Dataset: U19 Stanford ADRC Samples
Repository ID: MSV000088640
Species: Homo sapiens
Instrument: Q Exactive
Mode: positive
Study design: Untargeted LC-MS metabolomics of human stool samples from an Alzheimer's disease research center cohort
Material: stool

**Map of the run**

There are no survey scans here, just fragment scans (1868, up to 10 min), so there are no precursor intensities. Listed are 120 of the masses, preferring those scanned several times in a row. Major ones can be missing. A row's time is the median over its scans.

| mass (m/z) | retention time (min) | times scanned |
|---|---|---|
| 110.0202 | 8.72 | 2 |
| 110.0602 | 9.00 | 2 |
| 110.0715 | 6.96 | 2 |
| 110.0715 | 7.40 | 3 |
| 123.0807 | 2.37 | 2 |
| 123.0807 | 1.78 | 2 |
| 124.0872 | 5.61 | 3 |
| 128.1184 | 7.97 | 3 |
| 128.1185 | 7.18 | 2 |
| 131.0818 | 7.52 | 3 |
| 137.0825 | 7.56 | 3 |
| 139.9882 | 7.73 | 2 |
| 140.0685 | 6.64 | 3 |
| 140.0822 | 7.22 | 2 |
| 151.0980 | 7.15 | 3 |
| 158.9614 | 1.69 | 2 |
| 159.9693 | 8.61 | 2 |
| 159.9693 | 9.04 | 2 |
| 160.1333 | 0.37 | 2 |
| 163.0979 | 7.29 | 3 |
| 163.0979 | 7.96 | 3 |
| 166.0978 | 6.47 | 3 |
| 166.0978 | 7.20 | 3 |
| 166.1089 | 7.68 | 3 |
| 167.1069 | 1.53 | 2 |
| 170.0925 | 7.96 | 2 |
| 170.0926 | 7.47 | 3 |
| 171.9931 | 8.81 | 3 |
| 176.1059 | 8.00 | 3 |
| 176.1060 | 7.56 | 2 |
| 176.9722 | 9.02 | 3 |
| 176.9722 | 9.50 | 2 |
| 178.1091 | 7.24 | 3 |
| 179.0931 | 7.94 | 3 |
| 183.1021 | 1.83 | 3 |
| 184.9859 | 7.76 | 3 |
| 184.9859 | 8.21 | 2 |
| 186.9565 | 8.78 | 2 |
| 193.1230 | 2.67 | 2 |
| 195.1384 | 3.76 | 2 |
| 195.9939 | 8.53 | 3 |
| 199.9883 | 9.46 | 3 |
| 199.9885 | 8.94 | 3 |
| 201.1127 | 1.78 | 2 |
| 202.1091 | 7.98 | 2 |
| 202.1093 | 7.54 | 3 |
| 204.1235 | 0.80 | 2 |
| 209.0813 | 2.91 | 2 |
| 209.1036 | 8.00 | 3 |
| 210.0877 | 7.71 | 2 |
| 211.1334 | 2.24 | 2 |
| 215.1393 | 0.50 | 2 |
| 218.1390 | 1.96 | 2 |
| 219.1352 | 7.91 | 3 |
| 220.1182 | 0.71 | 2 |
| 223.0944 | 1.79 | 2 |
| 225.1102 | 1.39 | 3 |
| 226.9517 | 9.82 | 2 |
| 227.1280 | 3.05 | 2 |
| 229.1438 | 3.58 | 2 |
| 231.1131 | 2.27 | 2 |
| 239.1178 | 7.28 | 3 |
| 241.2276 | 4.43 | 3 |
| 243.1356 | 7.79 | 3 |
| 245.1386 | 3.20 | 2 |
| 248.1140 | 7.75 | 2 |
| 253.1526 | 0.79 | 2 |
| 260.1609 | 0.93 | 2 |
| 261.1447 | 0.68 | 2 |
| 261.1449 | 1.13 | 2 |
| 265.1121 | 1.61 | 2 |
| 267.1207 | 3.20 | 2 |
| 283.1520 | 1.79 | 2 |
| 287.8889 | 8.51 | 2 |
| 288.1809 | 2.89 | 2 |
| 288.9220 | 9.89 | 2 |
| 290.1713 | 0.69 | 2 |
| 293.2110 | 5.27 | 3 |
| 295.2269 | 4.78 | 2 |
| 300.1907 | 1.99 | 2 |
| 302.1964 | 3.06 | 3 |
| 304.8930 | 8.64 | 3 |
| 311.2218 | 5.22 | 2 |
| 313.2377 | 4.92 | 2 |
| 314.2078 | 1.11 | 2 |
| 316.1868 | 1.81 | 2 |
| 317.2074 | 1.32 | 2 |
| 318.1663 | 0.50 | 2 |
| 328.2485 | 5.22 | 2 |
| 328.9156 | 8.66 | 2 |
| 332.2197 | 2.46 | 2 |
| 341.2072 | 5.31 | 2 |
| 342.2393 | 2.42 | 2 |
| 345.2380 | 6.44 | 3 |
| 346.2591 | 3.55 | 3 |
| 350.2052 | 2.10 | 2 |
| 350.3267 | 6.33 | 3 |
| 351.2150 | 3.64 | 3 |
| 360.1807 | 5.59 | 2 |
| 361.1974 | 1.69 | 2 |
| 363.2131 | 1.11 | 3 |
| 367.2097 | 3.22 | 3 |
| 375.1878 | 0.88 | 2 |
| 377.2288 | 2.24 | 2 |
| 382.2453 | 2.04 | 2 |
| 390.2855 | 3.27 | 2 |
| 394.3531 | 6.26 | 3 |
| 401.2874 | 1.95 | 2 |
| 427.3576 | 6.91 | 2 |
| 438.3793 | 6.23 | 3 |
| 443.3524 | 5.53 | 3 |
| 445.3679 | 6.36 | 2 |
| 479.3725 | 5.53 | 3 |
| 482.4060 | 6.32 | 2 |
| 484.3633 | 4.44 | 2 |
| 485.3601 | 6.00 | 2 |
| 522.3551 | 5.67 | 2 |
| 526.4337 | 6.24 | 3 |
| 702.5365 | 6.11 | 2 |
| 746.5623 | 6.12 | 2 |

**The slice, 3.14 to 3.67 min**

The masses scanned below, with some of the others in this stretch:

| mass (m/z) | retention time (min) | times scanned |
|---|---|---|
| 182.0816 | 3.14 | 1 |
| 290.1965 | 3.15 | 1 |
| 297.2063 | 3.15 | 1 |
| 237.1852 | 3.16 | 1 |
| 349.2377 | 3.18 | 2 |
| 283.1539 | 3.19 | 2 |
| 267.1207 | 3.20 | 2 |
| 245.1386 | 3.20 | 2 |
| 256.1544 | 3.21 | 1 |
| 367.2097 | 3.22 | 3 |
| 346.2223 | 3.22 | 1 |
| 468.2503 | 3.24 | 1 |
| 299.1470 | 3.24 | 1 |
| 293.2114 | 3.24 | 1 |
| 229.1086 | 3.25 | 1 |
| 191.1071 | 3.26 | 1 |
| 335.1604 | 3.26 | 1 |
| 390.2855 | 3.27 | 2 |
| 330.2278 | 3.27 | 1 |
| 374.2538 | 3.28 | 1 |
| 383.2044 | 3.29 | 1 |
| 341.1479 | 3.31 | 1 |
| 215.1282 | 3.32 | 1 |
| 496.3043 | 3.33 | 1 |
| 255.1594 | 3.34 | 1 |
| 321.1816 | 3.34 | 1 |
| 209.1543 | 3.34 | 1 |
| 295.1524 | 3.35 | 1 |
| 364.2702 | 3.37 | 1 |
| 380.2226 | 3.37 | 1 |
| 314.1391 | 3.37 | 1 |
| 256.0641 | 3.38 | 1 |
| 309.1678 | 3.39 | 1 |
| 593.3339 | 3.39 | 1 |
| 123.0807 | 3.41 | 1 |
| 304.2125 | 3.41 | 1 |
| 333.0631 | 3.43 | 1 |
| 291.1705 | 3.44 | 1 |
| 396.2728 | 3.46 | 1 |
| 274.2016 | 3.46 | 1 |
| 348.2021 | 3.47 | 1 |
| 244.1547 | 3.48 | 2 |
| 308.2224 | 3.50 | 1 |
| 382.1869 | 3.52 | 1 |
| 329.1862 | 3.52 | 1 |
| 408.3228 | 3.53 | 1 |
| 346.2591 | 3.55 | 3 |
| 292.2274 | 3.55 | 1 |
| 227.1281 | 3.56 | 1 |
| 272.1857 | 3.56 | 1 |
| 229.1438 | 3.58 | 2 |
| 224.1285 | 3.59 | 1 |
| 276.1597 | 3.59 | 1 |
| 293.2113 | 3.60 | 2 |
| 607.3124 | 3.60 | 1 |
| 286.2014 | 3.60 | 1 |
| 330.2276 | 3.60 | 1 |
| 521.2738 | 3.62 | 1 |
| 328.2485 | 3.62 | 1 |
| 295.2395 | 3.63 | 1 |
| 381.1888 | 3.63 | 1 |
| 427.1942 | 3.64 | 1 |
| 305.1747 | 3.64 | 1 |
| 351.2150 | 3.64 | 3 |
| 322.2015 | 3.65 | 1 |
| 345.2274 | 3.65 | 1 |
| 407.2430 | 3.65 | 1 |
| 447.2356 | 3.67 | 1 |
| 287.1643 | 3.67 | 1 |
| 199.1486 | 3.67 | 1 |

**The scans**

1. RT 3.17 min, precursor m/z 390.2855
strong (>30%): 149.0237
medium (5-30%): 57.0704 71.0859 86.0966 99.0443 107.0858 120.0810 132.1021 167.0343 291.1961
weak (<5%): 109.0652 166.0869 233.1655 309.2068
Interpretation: Ion formula C20H40NO6+; adduct and structure open. This scan alone may not settle the call.
Assigned peaks: 309.2068 C18H29O4+; 291.1961 C18H27O3+; 167.0343 C8H7O4+; 166.0869 C9H12NO2+; 149.0237 C8H5O3+; 109.0652 C7H9O+; 107.0858 C8H11+; 99.0443 C5H7O2+; 71.0859 C5H11+; 57.0704 C4H9+

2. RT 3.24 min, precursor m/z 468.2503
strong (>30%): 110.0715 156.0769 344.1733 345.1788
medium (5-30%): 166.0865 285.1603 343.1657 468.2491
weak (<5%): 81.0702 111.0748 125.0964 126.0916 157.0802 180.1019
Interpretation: Ion formula probably C26H34N3O5+. This scan alone may not settle the call.
Assigned peaks: 468.2491 precursor; 344.1733 C19H24N2O4+•; 343.1657 C19H23N2O4+; 285.1603 C17H21N2O2+; 180.1019 C10H14NO2+; 166.0865 C9H12NO2+; 156.0769 C6H10N3O2+; 125.0964 C8H13O+; 110.0715 C5H8N3+

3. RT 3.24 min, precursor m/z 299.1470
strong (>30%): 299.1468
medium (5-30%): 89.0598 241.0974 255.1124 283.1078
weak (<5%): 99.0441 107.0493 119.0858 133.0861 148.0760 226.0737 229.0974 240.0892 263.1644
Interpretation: Fragments with one fitting formula: 133.0861 C6H13O3+, 119.0858 C9H11+, 107.0493 C7H7O+, 99.0441 C5H7O2+, 89.0598 C4H9O2+.

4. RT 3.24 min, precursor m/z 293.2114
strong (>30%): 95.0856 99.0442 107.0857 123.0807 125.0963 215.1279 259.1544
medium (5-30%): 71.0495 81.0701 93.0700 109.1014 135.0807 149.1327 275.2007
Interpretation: Ion formula C18H29O3+; adduct and structure open.
Assigned peaks: 275.2007 C18H27O2+ (loss of H2O); 149.1327 C11H17+; 135.0807 C9H11O+; 125.0963 C8H13O+; 123.0807 C8H11O+; 109.1014 C8H13+; 107.0857 C8H11+; 99.0442 C5H7O2+; 95.0856 C7H11+; 93.0700 C7H9+; 81.0701 C6H9+; 71.0495 C4H7O+

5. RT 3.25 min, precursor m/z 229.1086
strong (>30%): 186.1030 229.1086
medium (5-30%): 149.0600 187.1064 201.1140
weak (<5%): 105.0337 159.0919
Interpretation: Likely formula C12H12N4O ([M+H]+, ion C12H13N4O+).
Assigned peaks: 229.1086 precursor; 201.1140 C11H13N4+ (loss of CO); 186.1030 C11H12N3+ (loss of HNCO)
Possible structures for C12H12N4O [M+H]+ (probability): CC1(C)CC2(C)OC(=N)C1(C#N)C2(C#N)C#N, p=0.39; not listed, p=0.61

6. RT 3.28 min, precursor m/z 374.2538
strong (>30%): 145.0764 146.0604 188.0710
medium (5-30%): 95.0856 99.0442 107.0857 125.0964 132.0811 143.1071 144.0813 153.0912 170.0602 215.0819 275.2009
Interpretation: Ion formula probably C19H36NO6+. This scan alone may not settle the call.
Assigned peaks: 275.2009 C18H27O2+; 188.0710 C11H10NO2+; 170.0602 C11H8NO+; 153.0912 C9H13O2+; 146.0604 C9H8NO+; 144.0813 C10H10N+; 143.1071 C8H15O2+; 132.0811 C9H10N+; 125.0964 C8H13O+; 107.0857 C8H11+; 99.0442 C5H7O2+; 95.0856 C7H11+

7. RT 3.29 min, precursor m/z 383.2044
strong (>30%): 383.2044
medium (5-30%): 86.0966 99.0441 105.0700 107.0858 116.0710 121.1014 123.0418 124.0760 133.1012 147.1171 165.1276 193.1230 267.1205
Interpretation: Fragments with one fitting formula: 165.1276 C11H17O+, 147.1171 C11H15+, 133.1012 C10H13+, 124.0760 C7H10NO+, 121.1014 C9H13+, 116.0710 C5H10NO2+, 107.0858 C8H11+, 105.0700 C8H9+, 99.0441 C5H7O2+, 86.0966 C5H12N+.

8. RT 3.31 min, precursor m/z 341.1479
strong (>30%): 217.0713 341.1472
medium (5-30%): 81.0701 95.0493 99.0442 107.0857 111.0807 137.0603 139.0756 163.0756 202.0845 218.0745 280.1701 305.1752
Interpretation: Ion formula probably C17H22N2NaO4+. This scan alone may not settle the call.
Assigned peaks: 341.1472 precursor; 217.0713 C10H12NNaO3+•; 202.0845 C10H13NNaO2+; 163.0756 C10H11O2+; 139.0756 C8H11O2+; 137.0603 C8H9O2+; 111.0807 C7H11O+; 107.0857 C8H11+; 99.0442 C5H7O2+; 95.0493 C6H7O+; 81.0701 C6H9+

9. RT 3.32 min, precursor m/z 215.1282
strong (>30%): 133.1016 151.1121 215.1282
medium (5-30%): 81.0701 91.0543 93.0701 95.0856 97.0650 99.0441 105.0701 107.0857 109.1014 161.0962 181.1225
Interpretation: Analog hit: Dodecanedioic acid | O=C(O)CCCCCCCCCCC(=O)O | [M+H]+ | delta -16.0313 | -CH4. Formula C11H18O4, [M+H]+. The scaffold is a hypothesis.
Assigned peaks: 215.1282 precursor; 161.0962 C11H13O+ (loss of 3 H2O); 151.1121 C10H15O+ (loss of CH2O2 + H2O); 133.1016 C10H13+; 109.1014 C8H13+; 107.0857 C8H11+; 105.0701 C8H9+; 99.0441 C5H7O2+; 97.0650 C6H9O+; 95.0856 C7H11+; 93.0701 C7H9+; 91.0543 C7H7+; 81.0701 C6H9+

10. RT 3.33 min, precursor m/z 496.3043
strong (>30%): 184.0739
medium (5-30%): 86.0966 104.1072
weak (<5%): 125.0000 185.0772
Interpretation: Lipid PC 15:0 (C23H46NO8P, [M+H]+); chains and positions are not fixed.
Assigned peaks: 184.0739 C5H15NO4P+; 125.0000 C2H6O4P+; 104.1072 C5H14NO+; 86.0966 C5H12N+

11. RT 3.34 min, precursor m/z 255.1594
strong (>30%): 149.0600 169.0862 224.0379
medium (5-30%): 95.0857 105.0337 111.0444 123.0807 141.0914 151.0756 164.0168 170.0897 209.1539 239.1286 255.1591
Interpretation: Likely formula C14H22O4 ([M+H]+, ion C14H23O4+).
Assigned peaks: 255.1591 precursor; 239.1286 C13H19O4+ (loss of CH4); 209.1539 C13H21O2+ (loss of CH2O2); 169.0862 C9H13O3+ (loss of C5H10O); 151.0756 C9H11O2+; 141.0914 C8H13O2+; 123.0807 C8H11O+; 111.0444 C6H7O2+; 105.0337 C7H5O+; 95.0857 C7H11+

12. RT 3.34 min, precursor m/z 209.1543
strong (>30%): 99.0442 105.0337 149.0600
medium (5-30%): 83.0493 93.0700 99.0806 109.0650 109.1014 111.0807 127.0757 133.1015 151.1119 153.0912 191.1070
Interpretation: Likely formula C13H20O2 ([M+H]+, ion C13H21O2+).
Assigned peaks: 153.0912 C9H13O2+ (loss of C4H8); 151.1119 C10H15O+ (loss of C3H6O); 133.1015 C10H13+ (loss of C3H8O2); 127.0757 C7H11O2+ (loss of C6H10); 111.0807 C7H11O+ (loss of C6H10O); 109.1014 C8H13+; 109.0650 C7H9O+; 105.0337 C7H5O+; 99.0806 C6H11O+; 99.0442 C5H7O2+; 93.0700 C7H9+; 83.0493 C5H7O+

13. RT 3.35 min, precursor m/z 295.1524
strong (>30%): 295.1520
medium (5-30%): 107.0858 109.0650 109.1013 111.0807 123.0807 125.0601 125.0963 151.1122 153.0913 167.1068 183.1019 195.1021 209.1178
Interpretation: Ion formula probably C14H24NaO5+. This ion alone may not settle the call.
Assigned peaks: 295.1520 precursor; 209.1178 C12H17O3+; 195.1021 C11H15O3+; 183.1019 C10H15O3+; 167.1068 C10H15O2+; 153.0913 C9H13O2+; 151.1122 C10H15O+; 125.0963 C8H13O+; 125.0601 C7H9O2+; 123.0807 C8H11O+; 111.0807 C7H11O+; 109.1013 C8H13+; 109.0650 C7H9O+; 107.0858 C8H11+

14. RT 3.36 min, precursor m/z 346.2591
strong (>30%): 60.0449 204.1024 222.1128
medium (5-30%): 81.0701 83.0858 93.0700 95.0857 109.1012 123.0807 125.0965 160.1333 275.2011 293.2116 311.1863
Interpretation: Ion formula probably C18H36NO5+. This scan alone may not settle the call.
Assigned peaks: 293.2116 C18H29O3+ (loss of 2 H2O + NH3); 275.2011 C18H27O2+; 160.1333 C8H18NO2+; 125.0965 C8H13O+; 123.0807 C8H11O+; 109.1012 C8H13+; 95.0857 C7H11+; 93.0700 C7H9+; 83.0858 C6H11+; 81.0701 C6H9+

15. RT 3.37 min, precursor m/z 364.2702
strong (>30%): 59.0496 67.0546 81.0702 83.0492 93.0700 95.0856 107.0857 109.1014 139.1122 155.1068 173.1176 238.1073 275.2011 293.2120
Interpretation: Ion formula C18H38NO6+; adduct and structure open.
Assigned peaks: 293.2120 C18H29O3+; 275.2011 C18H27O2+; 173.1176 C9H17O3+; 155.1068 C9H15O2+; 139.1122 C9H15O+; 109.1014 C8H13+; 107.0857 C8H11+; 95.0856 C7H11+; 93.0700 C7H9+; 83.0492 C5H7O+; 81.0702 C6H9+; 67.0546 C5H7+; 59.0496 C3H7O+

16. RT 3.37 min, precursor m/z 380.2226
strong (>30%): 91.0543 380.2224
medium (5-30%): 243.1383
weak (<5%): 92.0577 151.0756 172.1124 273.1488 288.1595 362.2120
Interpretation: Level 2: donepezil | C24H29NO3 | [M+H]+ | COc1cc2c(cc1OC)C(=O)C(CC1CCN(Cc3ccccc3)CC1)C2.
Assigned peaks: 380.2224 precursor; 362.2120 C24H28NO2+ (loss of H2O); 288.1595 C17H22NO3+ (*N1CCC(CC2Cc3cc(OC)c(OC)cc3C2=O)CC1); 273.1488 C17H21O3+; 243.1383 C16H19O2+; 172.1124 C12H14N+; 151.0756 C9H11O2+; 91.0543 C7H7+ benzyl/tropylium

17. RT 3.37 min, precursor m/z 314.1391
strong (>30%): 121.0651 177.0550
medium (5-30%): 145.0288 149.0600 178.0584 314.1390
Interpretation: Level 2: feruloyltyramine | C18H19NO4 | [M+H]+ | COc1cc(C=CC(O)=NCCc2ccc(O)cc2)ccc1O.
Assigned peaks: 314.1390 precursor; 177.0550 C10H9O3+; 145.0288 C9H5O2+; 121.0651 C8H9O+ (*CCc1ccc(O)cc1)

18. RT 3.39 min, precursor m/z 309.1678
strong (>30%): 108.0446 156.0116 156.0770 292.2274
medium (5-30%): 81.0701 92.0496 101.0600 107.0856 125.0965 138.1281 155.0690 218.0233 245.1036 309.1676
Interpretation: Fragments with one fitting formula: 156.0770 C6H10N3O2+, 138.1281 C9H16N+, 125.0965 C8H13O+, 108.0446 C6H6NO+, 107.0856 C8H11+, 101.0600 C5H9O2+, 92.0496 C6H6N+, 81.0701 C6H9+.

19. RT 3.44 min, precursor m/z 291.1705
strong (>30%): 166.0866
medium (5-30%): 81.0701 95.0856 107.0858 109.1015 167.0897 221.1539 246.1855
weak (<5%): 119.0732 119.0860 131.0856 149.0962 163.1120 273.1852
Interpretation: Fragments with one fitting formula: 166.0866 C9H12NO2+, 109.1015 C8H13+, 107.0858 C8H11+, 95.0856 C7H11+, 81.0701 C6H9+. Formula candidates: C16H23N2O3+ 0.40.

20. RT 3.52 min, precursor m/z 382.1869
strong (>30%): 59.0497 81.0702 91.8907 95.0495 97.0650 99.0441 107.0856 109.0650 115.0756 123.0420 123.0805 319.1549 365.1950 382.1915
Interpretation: Fragments with one fitting formula: 123.0805 C8H11O+, 115.0756 C6H11O2+, 109.0650 C7H9O+, 107.0856 C8H11+, 99.0441 C5H7O2+, 97.0650 C6H9O+, 95.0495 C6H7O+, 81.0702 C6H9+, 59.0497 C3H7O+.

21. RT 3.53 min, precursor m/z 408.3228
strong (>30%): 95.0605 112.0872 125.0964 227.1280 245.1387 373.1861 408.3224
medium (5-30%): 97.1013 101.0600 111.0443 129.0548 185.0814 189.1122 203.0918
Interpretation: Ion formula probably C23H42N3O3+. This spectrum alone may not be enough to confirm it.

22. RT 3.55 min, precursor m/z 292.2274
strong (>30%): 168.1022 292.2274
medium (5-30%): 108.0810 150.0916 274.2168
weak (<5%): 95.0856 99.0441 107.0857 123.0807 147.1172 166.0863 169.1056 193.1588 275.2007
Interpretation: Ion formula C18H30NO2+; adduct and structure open.
Assigned peaks: 292.2274 precursor; 275.2007 C18H27O2+ (loss of NH3); 274.2168 C18H28NO+ (loss of H2O); 193.1588 C13H21O+ (loss of C5H9NO); 168.1022 C9H14NO2+; 166.0863 C9H12NO2+; 150.0916 C9H12NO+; 147.1172 C11H15+; 123.0807 C8H11O+; 108.0810 C7H10N+; 107.0857 C8H11+; 99.0441 C5H7O2+; 95.0856 C7H11+

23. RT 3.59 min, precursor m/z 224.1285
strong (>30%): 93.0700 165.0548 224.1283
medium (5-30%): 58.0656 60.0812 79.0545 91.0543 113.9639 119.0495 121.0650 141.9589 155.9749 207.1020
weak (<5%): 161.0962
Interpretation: Ion formula C12H18NO3+; adduct and structure open.
Assigned peaks: 224.1283 precursor; 207.1020 C12H15O3+ (loss of NH3); 165.0548 C9H9O3+ (loss of C3H9N); 161.0962 C11H13O+ (loss of CH5NO2); 121.0650 C8H9O+; 119.0495 C8H7O+; 93.0700 C7H9+; 91.0543 C7H7+; 79.0545 C6H7+; 60.0812 C3H10N+; 58.0656 C3H8N+

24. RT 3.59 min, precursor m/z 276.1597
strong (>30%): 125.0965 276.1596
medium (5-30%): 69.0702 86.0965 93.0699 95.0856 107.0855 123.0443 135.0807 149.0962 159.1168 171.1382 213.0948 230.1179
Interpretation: Ion formula C16H22NO3+; adduct and structure open.
Assigned peaks: 276.1596 precursor; 230.1179 C14H16NO2+ (loss of C2H6O); 171.1382 C10H19O2+; 159.1168 C12H15+; 149.0962 C10H13O+; 135.0807 C9H11O+; 125.0965 C8H13O+; 123.0443 C7H7O2+; 107.0855 C8H11+; 95.0856 C7H11+; 93.0699 C7H9+; 86.0965 C5H12N+; 69.0702 C5H9+

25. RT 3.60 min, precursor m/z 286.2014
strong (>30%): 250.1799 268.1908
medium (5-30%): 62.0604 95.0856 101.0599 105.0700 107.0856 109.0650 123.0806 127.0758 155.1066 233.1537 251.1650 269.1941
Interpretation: Ion formula C15H28NO4+; adduct and structure open.
Assigned peaks: 268.1908 C15H26NO3+ (loss of H2O); 251.1650 C15H23O3+ (loss of H2O + NH3); 250.1799 C15H24NO2+ (loss of 2 H2O); 233.1537 C15H21O2+ (loss of 2 H2O + NH3); 155.1066 C9H15O2+; 127.0758 C7H11O2+; 123.0806 C8H11O+; 109.0650 C7H9O+; 107.0856 C8H11+; 105.0700 C8H9+; 101.0599 C5H9O2+; 95.0856 C7H11+; 62.0604 C2H8NO+

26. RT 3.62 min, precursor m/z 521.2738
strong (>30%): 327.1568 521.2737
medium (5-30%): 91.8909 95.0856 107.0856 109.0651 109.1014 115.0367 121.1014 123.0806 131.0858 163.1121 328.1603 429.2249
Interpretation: Fragments with one fitting formula: 163.1121 C11H15O+, 131.0858 C10H11+, 123.0806 C8H11O+, 121.1014 C9H13+, 109.1014 C8H13+, 109.0651 C7H9O+, 107.0856 C8H11+, 95.0856 C7H11+.

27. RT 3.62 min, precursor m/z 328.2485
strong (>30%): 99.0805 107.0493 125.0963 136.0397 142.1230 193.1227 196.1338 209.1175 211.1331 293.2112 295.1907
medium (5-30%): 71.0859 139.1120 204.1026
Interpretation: Ion formula probably C18H34NO4+.
Assigned peaks: 293.2112 C18H29O3+ (loss of H2O + NH3); 211.1331 C12H19O3+; 196.1338 C11H18NO2+; 139.1120 C9H15O+; 125.0963 C8H13O+; 107.0493 C7H7O+; 99.0805 C6H11O+; 71.0859 C5H11+

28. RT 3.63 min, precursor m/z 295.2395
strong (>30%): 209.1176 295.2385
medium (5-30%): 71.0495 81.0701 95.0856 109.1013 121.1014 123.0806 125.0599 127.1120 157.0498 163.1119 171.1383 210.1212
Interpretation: Fragments with one fitting formula: 171.1383 C10H19O2+, 163.1119 C11H15O+, 127.1120 C8H15O+, 125.0599 C7H9O2+, 123.0806 C8H11O+, 121.1014 C9H13+, 109.1013 C8H13+, 95.0856 C7H11+, 81.0701 C6H9+, 71.0495 C4H7O+.

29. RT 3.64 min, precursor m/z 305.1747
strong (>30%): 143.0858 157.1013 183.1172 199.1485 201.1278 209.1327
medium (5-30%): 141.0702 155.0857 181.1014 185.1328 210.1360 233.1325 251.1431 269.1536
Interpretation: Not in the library, but it fragments like Compactin diol lactone (CC1C=CC2=CCCC(O)C2C1CCC1CC(O)CC(=O)O1) offset by -2.0157 = -H2. Formula C18H24O4, [M+H]+. The scaffold is a hypothesis.
Assigned peaks: 269.1536 C18H21O2+ (loss of 2 H2O); 251.1431 C18H19O+ (loss of 3 H2O); 233.1325 C18H17+; 209.1327 C16H17+; 201.1278 C14H17O+; 199.1485 C15H19+; 185.1328 C14H17+; 183.1172 C14H15+; 157.1013 C12H13+; 155.0857 C12H11+; 143.0858 C11H11+; 141.0702 C11H9+

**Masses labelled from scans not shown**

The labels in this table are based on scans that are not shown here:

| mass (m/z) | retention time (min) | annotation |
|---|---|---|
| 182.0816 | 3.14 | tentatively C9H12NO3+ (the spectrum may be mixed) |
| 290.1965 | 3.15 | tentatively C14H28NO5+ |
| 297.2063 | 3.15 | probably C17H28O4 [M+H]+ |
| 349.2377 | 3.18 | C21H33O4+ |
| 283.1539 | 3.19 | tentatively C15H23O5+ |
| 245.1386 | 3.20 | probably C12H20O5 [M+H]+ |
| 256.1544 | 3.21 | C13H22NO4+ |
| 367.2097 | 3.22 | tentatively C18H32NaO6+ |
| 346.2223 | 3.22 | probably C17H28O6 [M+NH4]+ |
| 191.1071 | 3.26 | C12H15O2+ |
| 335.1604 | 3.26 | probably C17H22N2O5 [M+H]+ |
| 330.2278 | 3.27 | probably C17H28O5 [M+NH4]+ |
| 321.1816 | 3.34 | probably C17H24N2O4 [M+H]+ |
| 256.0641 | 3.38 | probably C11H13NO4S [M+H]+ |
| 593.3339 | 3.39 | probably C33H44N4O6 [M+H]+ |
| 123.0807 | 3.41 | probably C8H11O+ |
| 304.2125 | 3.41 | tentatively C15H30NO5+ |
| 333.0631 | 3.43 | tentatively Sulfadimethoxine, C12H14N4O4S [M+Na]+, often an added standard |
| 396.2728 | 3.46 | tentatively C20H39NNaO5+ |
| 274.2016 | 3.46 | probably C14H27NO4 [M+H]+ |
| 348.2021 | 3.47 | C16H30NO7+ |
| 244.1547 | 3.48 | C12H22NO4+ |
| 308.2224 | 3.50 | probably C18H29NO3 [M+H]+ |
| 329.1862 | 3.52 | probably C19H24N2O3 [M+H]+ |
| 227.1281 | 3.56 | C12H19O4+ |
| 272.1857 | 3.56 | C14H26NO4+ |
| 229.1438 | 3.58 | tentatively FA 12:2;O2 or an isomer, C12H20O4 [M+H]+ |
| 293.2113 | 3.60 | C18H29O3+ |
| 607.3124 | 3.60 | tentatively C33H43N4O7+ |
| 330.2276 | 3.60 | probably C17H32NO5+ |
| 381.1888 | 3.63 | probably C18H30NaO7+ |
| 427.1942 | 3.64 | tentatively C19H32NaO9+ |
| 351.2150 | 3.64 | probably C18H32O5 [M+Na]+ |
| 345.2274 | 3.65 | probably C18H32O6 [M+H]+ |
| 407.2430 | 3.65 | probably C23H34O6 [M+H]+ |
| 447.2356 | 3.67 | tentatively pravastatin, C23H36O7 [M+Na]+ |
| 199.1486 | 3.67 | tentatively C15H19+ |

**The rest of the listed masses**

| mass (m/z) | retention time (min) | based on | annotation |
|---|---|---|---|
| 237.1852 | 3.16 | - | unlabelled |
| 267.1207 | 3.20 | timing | probably [M+Na]+ of the molecule that gives 245.1386 (C12H20O5) |
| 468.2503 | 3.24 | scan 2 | tentatively C26H34N3O5+ |
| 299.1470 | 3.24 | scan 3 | unlabelled |
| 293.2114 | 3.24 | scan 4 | C18H29O3+ |
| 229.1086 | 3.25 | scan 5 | probably C12H12N4O [M+H]+ |
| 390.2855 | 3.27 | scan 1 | probably C20H40NO6+ |
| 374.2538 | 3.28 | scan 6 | tentatively C19H36NO6+ |
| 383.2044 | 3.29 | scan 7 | unlabelled |
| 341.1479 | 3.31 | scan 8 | tentatively C17H22N2NaO4+ |
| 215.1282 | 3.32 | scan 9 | probably C11H18O4 [M+H]+ |
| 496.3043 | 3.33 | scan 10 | PC 15:0, C23H46NO8P [M+H]+ |
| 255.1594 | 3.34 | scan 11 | probably C14H22O4 [M+H]+ |
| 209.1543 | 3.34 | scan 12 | probably C13H20O2 [M+H]+ |
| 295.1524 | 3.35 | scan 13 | tentatively C14H24NaO5+ |
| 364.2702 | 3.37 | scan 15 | C18H38NO6+ |
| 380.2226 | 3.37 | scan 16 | putatively donepezil, C24H29NO3 [M+H]+ |
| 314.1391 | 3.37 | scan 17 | putatively feruloyltyramine, C18H19NO4 [M+H]+ |
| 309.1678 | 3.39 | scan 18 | unlabelled |
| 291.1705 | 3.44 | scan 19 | unlabelled |
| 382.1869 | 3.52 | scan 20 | unlabelled |
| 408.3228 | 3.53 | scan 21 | tentatively C23H42N3O3+ |
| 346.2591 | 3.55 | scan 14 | tentatively C18H36NO5+ |
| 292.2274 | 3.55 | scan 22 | C18H30NO2+ |
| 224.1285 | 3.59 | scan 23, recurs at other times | C12H18NO3+ (perhaps background, or a peak's tail) |
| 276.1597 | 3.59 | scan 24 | C16H22NO3+ |
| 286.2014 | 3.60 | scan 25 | C15H28NO4+ |
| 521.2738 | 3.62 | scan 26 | unlabelled |
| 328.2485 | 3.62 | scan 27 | tentatively C18H34NO4+ |
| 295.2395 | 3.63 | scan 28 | unlabelled |
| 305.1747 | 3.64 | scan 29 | probably C18H24O4 [M+H]+ |
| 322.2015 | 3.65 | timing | probably [M+NH4]+ of the molecule that gives 305.1747 (C18H24O4) |
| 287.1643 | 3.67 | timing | probably [M+H-H2O]+ of the molecule that gives 305.1747 (C18H24O4) |

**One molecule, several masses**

- At 3.20 min, 2 masses probably come from one molecule, C12H20O5: 245.1386 [M+H]+ and 267.1207 [M+Na]+.
- At 3.64 min, 3 masses probably come from one molecule, C18H24O4: 305.1747 [M+H]+, 322.2015 [M+NH4]+ and 287.1643 [M+H-H2O]+.